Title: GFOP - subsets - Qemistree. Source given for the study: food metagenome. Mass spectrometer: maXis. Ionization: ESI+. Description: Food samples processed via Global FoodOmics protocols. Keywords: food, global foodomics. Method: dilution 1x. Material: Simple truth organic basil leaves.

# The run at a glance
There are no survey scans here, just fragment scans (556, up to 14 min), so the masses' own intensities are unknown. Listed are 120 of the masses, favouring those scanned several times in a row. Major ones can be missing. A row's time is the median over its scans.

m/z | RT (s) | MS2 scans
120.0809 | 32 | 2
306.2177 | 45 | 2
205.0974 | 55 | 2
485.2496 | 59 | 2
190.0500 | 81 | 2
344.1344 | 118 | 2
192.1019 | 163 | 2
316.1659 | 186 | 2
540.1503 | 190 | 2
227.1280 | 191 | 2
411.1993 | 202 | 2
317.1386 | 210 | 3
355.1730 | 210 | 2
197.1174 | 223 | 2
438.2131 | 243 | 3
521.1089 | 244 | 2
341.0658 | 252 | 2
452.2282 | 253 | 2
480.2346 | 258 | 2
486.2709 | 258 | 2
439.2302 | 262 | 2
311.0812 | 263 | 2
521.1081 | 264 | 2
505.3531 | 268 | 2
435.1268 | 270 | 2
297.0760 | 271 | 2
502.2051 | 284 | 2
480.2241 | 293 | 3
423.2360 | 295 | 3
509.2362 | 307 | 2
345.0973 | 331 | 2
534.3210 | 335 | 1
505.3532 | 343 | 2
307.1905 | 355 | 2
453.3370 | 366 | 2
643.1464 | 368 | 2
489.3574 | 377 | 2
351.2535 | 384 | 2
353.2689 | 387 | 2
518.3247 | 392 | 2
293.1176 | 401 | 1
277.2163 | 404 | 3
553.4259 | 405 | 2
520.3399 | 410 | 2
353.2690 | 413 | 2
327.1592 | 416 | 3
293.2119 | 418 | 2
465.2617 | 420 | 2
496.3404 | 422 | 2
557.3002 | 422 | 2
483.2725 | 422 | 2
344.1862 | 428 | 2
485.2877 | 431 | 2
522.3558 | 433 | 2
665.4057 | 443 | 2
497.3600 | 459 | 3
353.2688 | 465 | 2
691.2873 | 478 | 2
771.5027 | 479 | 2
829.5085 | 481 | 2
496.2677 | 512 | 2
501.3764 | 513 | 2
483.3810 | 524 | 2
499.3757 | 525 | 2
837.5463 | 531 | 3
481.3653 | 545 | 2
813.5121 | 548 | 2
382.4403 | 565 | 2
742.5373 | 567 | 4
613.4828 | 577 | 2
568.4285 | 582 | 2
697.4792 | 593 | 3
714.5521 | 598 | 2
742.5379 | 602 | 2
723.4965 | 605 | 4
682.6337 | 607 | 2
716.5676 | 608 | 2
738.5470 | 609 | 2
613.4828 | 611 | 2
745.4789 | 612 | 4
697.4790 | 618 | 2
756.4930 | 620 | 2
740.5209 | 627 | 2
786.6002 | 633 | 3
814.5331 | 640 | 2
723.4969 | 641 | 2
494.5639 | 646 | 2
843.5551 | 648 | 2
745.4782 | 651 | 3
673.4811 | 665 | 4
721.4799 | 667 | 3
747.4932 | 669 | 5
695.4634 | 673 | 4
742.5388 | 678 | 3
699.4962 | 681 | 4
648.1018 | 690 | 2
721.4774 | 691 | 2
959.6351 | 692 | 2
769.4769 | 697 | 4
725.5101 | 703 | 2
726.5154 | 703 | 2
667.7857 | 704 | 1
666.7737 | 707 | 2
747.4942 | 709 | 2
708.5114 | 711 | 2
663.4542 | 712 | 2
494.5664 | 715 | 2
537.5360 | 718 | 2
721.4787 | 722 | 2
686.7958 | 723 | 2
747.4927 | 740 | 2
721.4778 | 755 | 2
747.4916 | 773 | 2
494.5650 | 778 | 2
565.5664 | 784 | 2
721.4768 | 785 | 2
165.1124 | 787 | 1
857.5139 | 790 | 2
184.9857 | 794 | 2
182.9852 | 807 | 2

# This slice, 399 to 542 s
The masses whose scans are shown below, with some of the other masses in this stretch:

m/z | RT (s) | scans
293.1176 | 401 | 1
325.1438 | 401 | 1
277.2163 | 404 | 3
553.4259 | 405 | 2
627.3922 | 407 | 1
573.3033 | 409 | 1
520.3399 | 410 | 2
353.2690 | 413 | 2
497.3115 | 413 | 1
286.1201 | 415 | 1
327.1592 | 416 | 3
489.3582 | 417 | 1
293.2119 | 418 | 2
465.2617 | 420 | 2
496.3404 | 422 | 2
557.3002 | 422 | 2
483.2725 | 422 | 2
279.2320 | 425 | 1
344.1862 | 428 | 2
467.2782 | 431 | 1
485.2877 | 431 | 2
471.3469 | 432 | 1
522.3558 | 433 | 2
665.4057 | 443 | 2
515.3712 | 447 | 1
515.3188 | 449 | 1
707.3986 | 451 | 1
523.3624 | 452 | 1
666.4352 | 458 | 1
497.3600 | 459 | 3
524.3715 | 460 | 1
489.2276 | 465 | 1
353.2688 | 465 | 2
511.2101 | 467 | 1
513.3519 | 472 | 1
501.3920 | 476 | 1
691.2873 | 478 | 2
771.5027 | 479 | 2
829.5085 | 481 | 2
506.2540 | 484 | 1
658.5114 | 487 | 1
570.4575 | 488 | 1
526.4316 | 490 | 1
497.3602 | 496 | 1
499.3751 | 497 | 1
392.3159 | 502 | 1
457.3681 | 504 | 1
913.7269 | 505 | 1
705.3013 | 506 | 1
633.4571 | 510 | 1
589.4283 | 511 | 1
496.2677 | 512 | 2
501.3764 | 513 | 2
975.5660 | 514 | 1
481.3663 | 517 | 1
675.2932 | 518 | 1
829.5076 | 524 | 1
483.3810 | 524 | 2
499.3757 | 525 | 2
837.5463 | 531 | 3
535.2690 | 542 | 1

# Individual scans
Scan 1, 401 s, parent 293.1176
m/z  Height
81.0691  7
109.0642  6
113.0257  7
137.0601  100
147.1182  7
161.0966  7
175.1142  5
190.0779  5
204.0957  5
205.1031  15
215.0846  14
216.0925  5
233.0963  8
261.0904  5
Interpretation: Likely formula C19H16O3 ([M+H]+, ion C19H17O3+). Confidence 0.76.
Peak formulas, by exact mass: 81.0691: C6H9+; 109.0642: C7H9O+; 137.0601: C8H9O2+; 161.0966: C11H13O+; 233.0963: C17H13O+ (C2H4O2 lost); 261.0904: C18H13O2+ (CH4O lost)

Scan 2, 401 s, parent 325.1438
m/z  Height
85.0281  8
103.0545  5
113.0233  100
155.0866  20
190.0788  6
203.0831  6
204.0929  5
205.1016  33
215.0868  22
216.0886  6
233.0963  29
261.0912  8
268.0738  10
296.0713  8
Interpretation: Likely formula C20H20O4 ([M+H]+, ion C20H21O4+). Confidence 0.83.
Possible structures for C20H20O4 [M+H]+ (probability): dimethyl 3,4-diphenylcyclobutane-1,2-dicarboxylate, COC(=O)C1C(C(=O)OC)C(c2ccccc2)C1c1ccccc1: 0.43; COC(=O)C=CC1(OC)OC(c2ccccc2)C1c1ccccc1: 0.08; dimethyl 2,4-diphenylcyclobutane-1,3-dicarboxylate, COC(=O)C1C(c2ccccc2)C(C(=O)OC)C1c1ccccc1: 0.05; none of these: 0.44
Peak formulas, by exact mass: 85.0281: C4H5O2+; 103.0545: C8H7+; 113.0233: C5H5O3+; 155.0866: C12H11+; 205.1016: C16H13+; 233.0963: C17H13O+ (C3H8O3 lost); 261.0912: C18H13O2+

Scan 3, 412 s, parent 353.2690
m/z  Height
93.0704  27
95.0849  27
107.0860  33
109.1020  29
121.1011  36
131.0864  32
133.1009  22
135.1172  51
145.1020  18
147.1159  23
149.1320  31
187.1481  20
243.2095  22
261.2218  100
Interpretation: Likely formula C21H36O4 ([M+H]+, ion C21H37O4+). Confidence 0.98. Class: Fatty Acyls.
Peak formulas, by exact mass: 93.0704: C7H9+; 95.0849: C7H11+; 107.0860: C8H11+; 109.1020: C8H13+; 121.1011: C9H13+; 131.0864: C10H11+; 133.1009: C10H13+; 135.1172: C10H15+; 145.1020: C11H13+; 149.1320: C11H17+; 187.1481: C14H19+; 261.2218: C18H29O+ (C3H8O3 lost)

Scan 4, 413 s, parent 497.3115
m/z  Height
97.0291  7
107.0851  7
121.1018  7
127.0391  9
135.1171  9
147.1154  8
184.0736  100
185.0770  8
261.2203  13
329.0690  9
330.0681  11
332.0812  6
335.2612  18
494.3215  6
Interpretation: Small ions: 135.1171 C10H15+, 127.0391 C6H7O3+, 121.1018 C9H13+.

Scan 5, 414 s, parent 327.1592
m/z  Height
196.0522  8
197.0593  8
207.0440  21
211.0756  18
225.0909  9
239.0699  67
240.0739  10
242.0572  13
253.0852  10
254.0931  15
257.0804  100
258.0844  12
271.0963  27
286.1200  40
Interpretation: Likely formula C20H22O4 ([M+H]+, ion C20H23O4+). Confidence 0.89.
Peak formulas, by exact mass: 197.0593: C13H9O2+; 211.0756: C14H11O2+; 225.0909: C15H13O2+; 239.0699: C15H11O3+ (C5H12O lost); 242.0572: C14H10O4+•; 254.0931: C16H14O3+•; 257.0804: C15H13O4+ (C5H10 lost); 271.0963: C16H15O4+ (C4H8 lost); 286.1200: C17H18O4+•

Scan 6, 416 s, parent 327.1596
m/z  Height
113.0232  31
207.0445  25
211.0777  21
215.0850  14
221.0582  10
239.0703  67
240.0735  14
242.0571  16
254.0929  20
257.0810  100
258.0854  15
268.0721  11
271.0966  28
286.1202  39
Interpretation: Likely formula C20H22O4 ([M+H]+, ion C20H23O4+). Confidence 0.81.
Possible structures for C20H22O4 [M+H]+ (probability): Dehydrodieugenol, C=CCc1cc(OC)c(O)c(-c2cc(CC=C)cc(OC)c2O)c1: 0.40; C=CCc1cc(O)c(-c2c(O)cc(CC=C)cc2OC)c(OC)c1: 0.05; C=CCc1cc(O)c(O)c(-c2cc(CC=C)cc(OC)c2OC)c1: 0.04; none of these: 0.51
Peak formulas, by exact mass: 113.0232: C5H5O3+; 215.0850: C17H11+; 239.0703: C15H11O3+ (C5H12O lost); 242.0571: C14H10O4+•; 257.0810: C15H13O4+ (C5H10 lost); 271.0966: C16H15O4+ (C4H8 lost); 286.1202: C17H18O4+•

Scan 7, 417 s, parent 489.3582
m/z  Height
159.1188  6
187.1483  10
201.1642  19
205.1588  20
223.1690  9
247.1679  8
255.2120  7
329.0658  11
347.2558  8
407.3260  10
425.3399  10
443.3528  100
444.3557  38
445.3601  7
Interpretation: [M+H]+ of C30H48O5; a weak lead is Asiatic Acid, CC1CCC2(C(=O)O)CCC3(C)C(=CCC4C5(C)CC(O)C(O)C(C)(CO)C5CCC43C)C2C1C or something close to it. Confidence 0.58. Class: Prenol lipids.
Possible structures for C30H48O5 [M+H]+ (probability): Asiatic Acid, CC1CCC2(C(=O)O)CCC3(C)C(=CCC4C5(C)CC(O)C(O)C(C)(CO)C5CCC43C)C2C1C: 0.27; bayogenin, CC1(C)CCC2(C(=O)O)CCC3(C)C(=CCC4C5(C)CC(O)C(O)C(C)(CO)C5CCC43C)C2C1: 0.22; euscaphic acid, CC1CCC2(C(=O)O)CCC3(C)C(=CCC4C5(C)CC(O)C(O)C(C)(C)C5CCC43C)C2C1(C)O: 0.17; CC1C(O)CC2(C(=O)O)CCC3(C)C(=CCC4C5(C)CC(O)C(O)C(C)(C)C5CCC43C)C2C1C: 0.04; none of these: 0.30
Peak formulas, by exact mass: 187.1483: C14H19+; 201.1642: C15H21+; 205.1588: C14H21O+; 223.1690: C14H23O2+; 255.2120: C19H27+; 443.3528: C29H47O3+ (CH2O2 lost)

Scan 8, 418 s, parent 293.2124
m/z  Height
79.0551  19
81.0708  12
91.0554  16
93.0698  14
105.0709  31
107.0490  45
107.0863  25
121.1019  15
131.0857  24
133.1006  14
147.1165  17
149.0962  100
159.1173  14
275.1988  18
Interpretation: Likely formula C18H28O3 ([M+H]+, ion C18H29O3+). Confidence 0.73.
Peak formulas, by exact mass: 79.0551: C6H7+; 81.0708: C6H9+; 93.0698: C7H9+; 105.0709: C8H9+; 107.0490: C7H7O+; 107.0863: C8H11+; 121.1019: C9H13+; 131.0857: C10H11+; 133.1006: C10H13+; 147.1165: C11H15+; 149.0962: C10H13O+; 159.1173: C12H15+

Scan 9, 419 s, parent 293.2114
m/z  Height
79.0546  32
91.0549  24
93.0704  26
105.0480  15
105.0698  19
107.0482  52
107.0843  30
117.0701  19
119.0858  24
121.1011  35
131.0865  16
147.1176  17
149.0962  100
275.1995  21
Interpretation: Likely formula C18H28O3 ([M+H]+, ion C18H29O3+). Confidence 0.74.
Peak formulas, by exact mass: 79.0546: C6H7+; 91.0549: C7H7+; 93.0704: C7H9+; 105.0698: C8H9+; 117.0701: C9H9+; 119.0858: C9H11+; 121.1011: C9H13+; 131.0865: C10H11+; 147.1176: C11H15+; 149.0962: C10H13O+

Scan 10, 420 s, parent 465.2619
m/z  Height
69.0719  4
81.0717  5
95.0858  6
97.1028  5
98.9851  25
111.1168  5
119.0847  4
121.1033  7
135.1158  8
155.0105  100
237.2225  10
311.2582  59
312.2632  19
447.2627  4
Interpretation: Tentatively the lipid LPG 16:1 (C22H43O9P, [M+H-H2O]+). This ion alone may not settle the call. Confidence 0.55.
Peak formulas, by exact mass: 95.0858: C7H11+; 98.9851: H4O4P+; 111.1168: C8H15+; 119.0847: C9H11+; 155.0105: C3H8O5P+; 237.2225: C16H29O+; 311.2582: C19H35O3+

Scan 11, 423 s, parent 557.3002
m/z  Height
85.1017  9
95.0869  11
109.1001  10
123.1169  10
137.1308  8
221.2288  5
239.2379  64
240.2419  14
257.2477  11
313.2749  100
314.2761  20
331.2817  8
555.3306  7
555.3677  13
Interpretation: Tentatively the lipid SQMG 16:0 (C25H48O11S, [M+H]+). This ion alone may not settle the call. Confidence 0.52.
Peak formulas, by exact mass: 85.1017: C6H13+; 123.1169: C9H15+; 239.2379: C16H31O+; 257.2477: C16H33O2+; 313.2749: C19H37O3+

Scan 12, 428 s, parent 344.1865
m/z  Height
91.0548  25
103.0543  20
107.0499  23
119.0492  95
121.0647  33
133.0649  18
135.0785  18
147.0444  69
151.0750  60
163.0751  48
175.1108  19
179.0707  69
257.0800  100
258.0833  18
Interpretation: Likely formula C20H22O4 ([M+NH4]+, ion C20H26NO4+). Confidence 0.99.
Possible structures for C20H22O4 [M+NH4]+ (probability): C=CCc1ccc(Oc2cc(CC=C)cc(OC)c2O)c(OC)c1: 0.47; none of these: 0.53
Peak formulas, by exact mass: 91.0548: C7H7+; 103.0543: C8H7+; 107.0499: C7H7O+; 119.0492: C8H7O+; 121.0647: C8H9O+; 133.0649: C9H9O+; 147.0444: C9H7O2+; 151.0750: C9H11O2+; 163.0751: C10H11O2+; 179.0707: C10H11O3+

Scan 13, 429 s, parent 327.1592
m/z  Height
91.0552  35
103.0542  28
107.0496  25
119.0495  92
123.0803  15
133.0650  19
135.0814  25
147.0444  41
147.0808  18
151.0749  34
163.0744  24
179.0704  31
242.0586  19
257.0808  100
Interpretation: [M+H]+ of C20H22O4; a weak lead is C=CCc1ccc(Oc2cc(CC=C)cc(OC)c2O)c(OC)c1 or something close to it. Confidence 0.51.
Possible structures for C20H22O4 [M+H]+ (probability): C=CCc1ccc(Oc2cc(CC=C)cc(OC)c2O)c(OC)c1: 0.40; none of these: 0.60
Peak formulas, by exact mass: 91.0552: C7H7+; 103.0542: C8H7+; 107.0496: C7H7O+; 119.0495: C8H7O+; 123.0803: C8H11O+; 133.0650: C9H9O+; 135.0814: C9H11O+; 147.0444: C9H7O2+; 147.0808: C10H11O+; 151.0749: C9H11O2+; 179.0704: C10H11O3+; 242.0586: C14H10O4+•; 257.0808: C15H13O4+ (C5H10 lost)

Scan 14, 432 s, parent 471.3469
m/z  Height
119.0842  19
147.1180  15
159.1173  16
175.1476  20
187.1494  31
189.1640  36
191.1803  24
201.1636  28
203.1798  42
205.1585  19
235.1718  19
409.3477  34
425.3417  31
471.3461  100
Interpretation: Ion formula C30H47O4+; adduct and structure open. Confidence 1.00. Class: Prenol lipids.
Possible structures for C30H46O4 [M+H]+ (probability): Gypsogenin, CC1(C)CCC2(C(=O)O)CCC3(C)C(=CCC4C5(C)CCC(O)C(C)(C=O)C5CCC43C)C2C1: 0.08; 2-Hydroxy-3-oxo-12-oleanen-28-oic acid, CC1(C)CCC2(C(=O)O)CCC3(C)C(=CCC4C5(C)CC(O)C(=O)C(C)(C)C5CCC43C)C2C1: 0.06; Lantanolic acid, CC1(C)CCC2(C(=O)O)CCC3(C)C(=CCC4C56CCC(O)(OC5)C(C)(C)C6CCC43C)C2C1: 0.03; none of these: 0.83
Peak formulas, by exact mass: 147.1180: C11H15+; 159.1173: C12H15+; 175.1476: C13H19+; 189.1640: C14H21+; 191.1803: C14H23+; 201.1636: C15H21+; 203.1798: C15H23+; 205.1585: C14H21O+; 409.3477: C29H45O+ (CH2O3 lost); 425.3417: C29H45O2+ (CH2O2 lost); 471.3461: C30H47O4+ (precursor)

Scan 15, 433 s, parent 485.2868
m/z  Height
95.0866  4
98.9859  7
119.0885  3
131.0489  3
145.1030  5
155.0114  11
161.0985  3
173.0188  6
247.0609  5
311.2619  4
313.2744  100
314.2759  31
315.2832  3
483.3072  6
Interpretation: Tentatively the lipid LPG 16:0 (C22H45O9P, [M+H]+). A better scan would help confirm this. Confidence 0.67.
Peak formulas, by exact mass: 155.0114: C3H8O5P+; 313.2744: C19H37O3+

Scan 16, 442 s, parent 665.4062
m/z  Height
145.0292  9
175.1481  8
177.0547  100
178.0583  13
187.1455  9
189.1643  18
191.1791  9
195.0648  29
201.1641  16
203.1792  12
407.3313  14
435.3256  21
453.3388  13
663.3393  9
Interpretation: [M+H]+ of C40H56O8; a weak lead is 3-O-trans-Feruloyleuscaphic acid, COc1cc(C=CC(=O)OC2C(O)CC3(C)C(CCC4(C)C3CC=C3C5C(C(=O)O)(CCC(C)C5(C)O)CCC34C)C2(C)C)ccc1O or something close to it. Confidence 0.52. Class: Prenol lipids.
Possible structures for C40H56O8 [M+H]+ (probability): 3-O-trans-Feruloyleuscaphic acid, COc1cc(C=CC(=O)OC2C(O)CC3(C)C(CCC4(C)C3CC=C3C5C(C(=O)O)(CCC(C)C5(C)O)CCC34C)C2(C)C)ccc1O: 0.14; COc1cc(C=CC(=O)OCC2(C)C(O)CCC3(C)C2CCC2(C)C3CC=C3C4C(C(=O)O)(CCC(C)C4(C)O)CCC32C)ccc1O: 0.13; none of these: 0.73
Peak formulas, by exact mass: 145.0292: C9H5O2+; 175.1481: C13H19+; 177.0547: C10H9O3+; 189.1643: C14H21+; 191.1791: C14H23+; 195.0648: C10H11O4+; 201.1641: C15H21+; 203.1792: C15H23+; 407.3313: C29H43O+; 435.3256: C30H43O2+

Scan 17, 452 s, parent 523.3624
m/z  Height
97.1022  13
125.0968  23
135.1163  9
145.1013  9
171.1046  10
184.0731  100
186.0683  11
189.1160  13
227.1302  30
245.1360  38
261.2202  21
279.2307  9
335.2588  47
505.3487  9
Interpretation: Small ions: 145.1013 C11H13+.

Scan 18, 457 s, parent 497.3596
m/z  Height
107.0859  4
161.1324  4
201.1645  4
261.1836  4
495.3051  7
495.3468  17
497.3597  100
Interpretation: Small ions: 161.1324 C12H17+, 107.0859 C8H11+.

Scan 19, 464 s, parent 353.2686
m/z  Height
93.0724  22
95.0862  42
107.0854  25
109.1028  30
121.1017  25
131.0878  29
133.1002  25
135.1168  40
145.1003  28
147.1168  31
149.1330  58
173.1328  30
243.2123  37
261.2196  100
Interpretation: Ion formula C21H37O4+; adduct and structure open. Confidence 1.00.
Peak formulas, by exact mass: 95.0862: C7H11+; 107.0854: C8H11+; 121.1017: C9H13+; 135.1168: C10H15+; 147.1168: C11H15+; 149.1330: C11H17+; 173.1328: C13H17+

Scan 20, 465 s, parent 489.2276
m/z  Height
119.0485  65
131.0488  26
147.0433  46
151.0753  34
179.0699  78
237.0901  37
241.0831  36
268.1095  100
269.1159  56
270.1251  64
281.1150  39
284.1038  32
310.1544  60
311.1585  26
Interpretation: Best ion formula, uncertain: C30H33O6+. This ion alone may not settle the call.

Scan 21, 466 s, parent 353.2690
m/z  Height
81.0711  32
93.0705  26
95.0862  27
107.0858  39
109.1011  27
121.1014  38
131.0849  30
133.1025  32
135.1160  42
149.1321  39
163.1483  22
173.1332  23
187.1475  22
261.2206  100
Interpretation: Likely formula C21H36O4 ([M+H]+, ion C21H37O4+). Confidence 0.93.
Peak formulas, by exact mass: 93.0705: C7H9+; 95.0862: C7H11+; 107.0858: C8H11+; 109.1011: C8H13+; 121.1014: C9H13+; 131.0849: C10H11+; 135.1160: C10H15+; 149.1321: C11H17+; 163.1483: C12H19+; 173.1332: C13H17+; 187.1475: C14H19+

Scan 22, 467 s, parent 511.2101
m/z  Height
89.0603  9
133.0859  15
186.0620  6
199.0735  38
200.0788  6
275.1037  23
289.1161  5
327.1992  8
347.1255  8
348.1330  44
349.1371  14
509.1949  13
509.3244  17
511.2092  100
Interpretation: Best ion formula, uncertain: C30H32NaO6+. Confidence 0.73.
Possible structures for C30H32O6 [M+Na]+ (probability): C=CCc1ccc(OC2Cc3cc(CC=C)cc(OC)c3OC2c2ccc(O)c(OC)c2)c(OC)c1: 0.28; C=CCc1ccc(OCC2c3cc(CC=C)cc(OC)c3OC2c2ccc(O)c(OC)c2)c(OC)c1: 0.04; none of these: 0.68
Peak formulas, by exact mass: 199.0735: C11H12NaO2+; 275.1037: C17H16NaO2+; 347.1255: C20H20NaO4+; 348.1330: C20H21NaO4+•; 511.2092: C30H32NaO6+ (precursor)

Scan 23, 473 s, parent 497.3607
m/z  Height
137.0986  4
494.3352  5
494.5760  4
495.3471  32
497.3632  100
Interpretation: Best ion formula, uncertain: C30H50NaO4+.

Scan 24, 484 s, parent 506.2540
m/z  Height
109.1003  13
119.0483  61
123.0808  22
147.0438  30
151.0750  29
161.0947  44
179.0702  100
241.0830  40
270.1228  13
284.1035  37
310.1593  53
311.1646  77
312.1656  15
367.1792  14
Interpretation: Small ions: 123.0808 C8H11O+.

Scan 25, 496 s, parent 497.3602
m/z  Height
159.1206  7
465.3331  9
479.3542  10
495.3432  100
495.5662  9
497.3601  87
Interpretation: Best ion formula, uncertain: C30H50NaO4+.

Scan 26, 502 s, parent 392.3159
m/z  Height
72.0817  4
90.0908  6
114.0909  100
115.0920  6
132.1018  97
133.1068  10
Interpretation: Likely formula C24H41NO3 ([M+H]+, ion C24H42NO3+). Confidence 0.78.
Peak formulas, by exact mass: 72.0817: C4H10N+; 90.0908: C4H12NO+; 114.0909: C6H12NO+; 132.1018: C6H14NO2+

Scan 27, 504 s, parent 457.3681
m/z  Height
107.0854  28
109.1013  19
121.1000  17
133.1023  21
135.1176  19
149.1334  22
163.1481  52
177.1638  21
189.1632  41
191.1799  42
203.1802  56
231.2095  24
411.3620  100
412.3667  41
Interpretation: Likely formula C30H48O3 ([M+H]+, ion C30H49O3+). Confidence 0.94. Class: Prenol lipids.
Peak formulas, by exact mass: 107.0854: C8H11+; 109.1013: C8H13+; 133.1023: C10H13+; 135.1176: C10H15+; 149.1334: C11H17+; 163.1481: C12H19+; 177.1638: C13H21+; 189.1632: C14H21+; 191.1799: C14H23+; 203.1802: C15H23+; 411.3620: C29H47O+ (CH2O2 lost)

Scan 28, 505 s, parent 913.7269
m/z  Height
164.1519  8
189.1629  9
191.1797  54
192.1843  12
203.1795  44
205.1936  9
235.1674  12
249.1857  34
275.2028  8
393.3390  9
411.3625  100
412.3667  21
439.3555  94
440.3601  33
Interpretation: Elutes with scan 27, and the two masses fit one molecule, C30H48O3, as [M+H]+ there and [2M+H]+ here. The ion is then C60H97O6+.
Peak formulas, by exact mass: 191.1797: C14H23+; 203.1795: C15H23+; 249.1857: C16H25O2+; 411.3625: C29H47O+

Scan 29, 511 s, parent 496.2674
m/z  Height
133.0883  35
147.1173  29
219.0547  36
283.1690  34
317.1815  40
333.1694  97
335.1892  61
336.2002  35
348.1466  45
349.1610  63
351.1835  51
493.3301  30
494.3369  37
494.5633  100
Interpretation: Small ions: 147.1173 C11H15+.

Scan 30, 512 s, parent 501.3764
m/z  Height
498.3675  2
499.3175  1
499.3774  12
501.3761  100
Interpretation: Best ion formula, uncertain: C26H54NaO7+. This ion alone may not settle the call.

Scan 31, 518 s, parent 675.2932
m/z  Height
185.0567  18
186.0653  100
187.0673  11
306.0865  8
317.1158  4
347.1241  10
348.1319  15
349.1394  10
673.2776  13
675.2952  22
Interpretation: Tentatively C=CCc1ccc(OCC(Oc2ccc(CC=C)cc2OC)C(Oc2ccc(CC=C)cc2OC)c2ccc(O)c(OC)c2)c(OC)c1 (C40H44O8, [M+Na]+). Confidence 0.53.
Possible structures for C40H44O8 [M+Na]+ (probability): C=CCc1ccc(OCC(Oc2ccc(CC=C)cc2OC)C(Oc2ccc(CC=C)cc2OC)c2ccc(O)c(OC)c2)c(OC)c1: 0.53; CC=Cc1ccc(OC(C)C(Oc2ccc(C3Oc4c(OC)cc(C=CC)cc4C3C)cc2OC)c2ccc(O)c(OC)c2)c(OC)c1 (in silico): 0.03; none of these: 0.44
Peak formulas, by exact mass: 185.0567: C10H10NaO2+; 186.0653: C10H11NaO2+•; 317.1158: C19H18NaO3+; 675.2952: C40H44NaO8+ (precursor)

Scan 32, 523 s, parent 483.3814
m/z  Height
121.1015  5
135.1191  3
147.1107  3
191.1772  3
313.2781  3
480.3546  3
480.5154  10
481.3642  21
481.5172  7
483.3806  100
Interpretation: Best ion formula, uncertain: C30H52NaO3+.

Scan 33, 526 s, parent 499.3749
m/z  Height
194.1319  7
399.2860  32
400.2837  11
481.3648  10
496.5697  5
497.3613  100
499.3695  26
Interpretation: Best ion formula, uncertain: C30H52NaO4+. A better scan would help confirm this.

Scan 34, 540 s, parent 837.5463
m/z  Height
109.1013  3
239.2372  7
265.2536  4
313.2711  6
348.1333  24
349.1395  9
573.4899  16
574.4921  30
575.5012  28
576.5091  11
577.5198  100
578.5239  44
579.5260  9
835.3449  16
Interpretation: Best ion formula, uncertain: C46H79NO10P+. What was isolated is the M+1 isotope of that ion. Confidence 0.73.

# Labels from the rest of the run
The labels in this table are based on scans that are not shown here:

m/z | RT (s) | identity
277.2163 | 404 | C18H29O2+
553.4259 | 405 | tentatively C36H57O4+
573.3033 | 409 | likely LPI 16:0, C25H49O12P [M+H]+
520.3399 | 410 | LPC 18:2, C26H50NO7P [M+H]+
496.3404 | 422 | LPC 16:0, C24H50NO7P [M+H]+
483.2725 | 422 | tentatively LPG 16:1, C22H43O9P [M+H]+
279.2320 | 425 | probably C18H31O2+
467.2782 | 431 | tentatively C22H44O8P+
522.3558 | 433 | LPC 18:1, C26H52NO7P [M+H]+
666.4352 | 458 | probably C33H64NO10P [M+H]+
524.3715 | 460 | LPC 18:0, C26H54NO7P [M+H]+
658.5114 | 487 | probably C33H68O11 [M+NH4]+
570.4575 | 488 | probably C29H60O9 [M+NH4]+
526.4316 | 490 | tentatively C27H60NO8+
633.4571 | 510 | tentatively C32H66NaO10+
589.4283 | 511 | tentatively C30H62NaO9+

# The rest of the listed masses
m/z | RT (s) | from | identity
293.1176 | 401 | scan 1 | probably C19H16O3 [M+H]+
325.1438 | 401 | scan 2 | probably C20H20O4 [M+H]+
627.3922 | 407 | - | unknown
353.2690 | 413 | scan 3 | probably C21H36O4 [M+H]+
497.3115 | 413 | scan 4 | unknown
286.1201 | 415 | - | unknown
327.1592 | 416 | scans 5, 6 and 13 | tentatively C=CCc1ccc(Oc2cc(CC=C)cc(OC)c2O)c(OC)c1 or an isomer, C20H22O4 [M+H]+
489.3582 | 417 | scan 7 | tentatively Asiatic Acid or an isomer, C30H48O5 [M+H]+
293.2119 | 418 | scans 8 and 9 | probably C18H28O3 [M+H]+
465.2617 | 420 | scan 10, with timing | probably [M+H-H2O]+ of the molecule that gives 483.2725 (tentatively LPG 16:1)
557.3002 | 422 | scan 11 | tentatively SQMG 16:0, C25H48O11S [M+H]+
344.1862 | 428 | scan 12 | probably C20H22O4 [M+NH4]+
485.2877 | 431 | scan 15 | tentatively LPG 16:0, C22H45O9P [M+H]+
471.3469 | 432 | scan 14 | C30H47O4+
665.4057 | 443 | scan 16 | tentatively 3-O-trans-Feruloyleuscaphic acid or an isomer, C40H56O8 [M+H]+
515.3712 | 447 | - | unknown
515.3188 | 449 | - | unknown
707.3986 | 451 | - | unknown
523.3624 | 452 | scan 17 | unknown
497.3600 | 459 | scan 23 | tentatively C30H50NaO4+
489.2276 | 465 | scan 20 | tentatively C30H33O6+
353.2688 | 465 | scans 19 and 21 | probably C21H36O4 [M+H]+
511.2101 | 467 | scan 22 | tentatively C30H32NaO6+
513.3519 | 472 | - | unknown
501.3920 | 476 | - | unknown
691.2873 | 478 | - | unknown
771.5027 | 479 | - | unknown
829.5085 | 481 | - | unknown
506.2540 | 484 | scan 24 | unknown
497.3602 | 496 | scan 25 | tentatively C30H50NaO4+
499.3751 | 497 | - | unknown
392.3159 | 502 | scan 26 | probably C24H41NO3 [M+H]+
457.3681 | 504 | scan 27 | probably C30H48O3 [M+H]+
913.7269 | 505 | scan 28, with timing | probably [2M+H]+ of the molecule that gives 457.3681 (C30H48O3)
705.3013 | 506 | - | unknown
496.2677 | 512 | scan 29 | unknown
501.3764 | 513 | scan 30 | tentatively C26H54NaO7+
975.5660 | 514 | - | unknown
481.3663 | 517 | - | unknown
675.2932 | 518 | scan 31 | tentatively C=CCc1ccc(OCC(Oc2ccc(CC=C)cc2OC)C(Oc2ccc(CC=C)cc2OC)c2ccc(O)c(OC)c2)c(OC)c1, C40H44O8 [M+Na]+
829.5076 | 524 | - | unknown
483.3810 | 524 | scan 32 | tentatively C30H52NaO3+
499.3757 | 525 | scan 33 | tentatively C30H52NaO4+
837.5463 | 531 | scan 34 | perhaps an isotope peak of C46H79NO10P+
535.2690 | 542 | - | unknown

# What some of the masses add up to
- At 422 s, 2 masses probably come from one molecule, tentatively LPG 16:1 (C22H43O9P): 483.2725 [M+H]+ and 465.2617 [M+H-H2O]+.
- At 504 s, 2 masses probably come from one molecule, C30H48O3: 457.3681 [M+H]+ and 913.7269 [2M+H]+.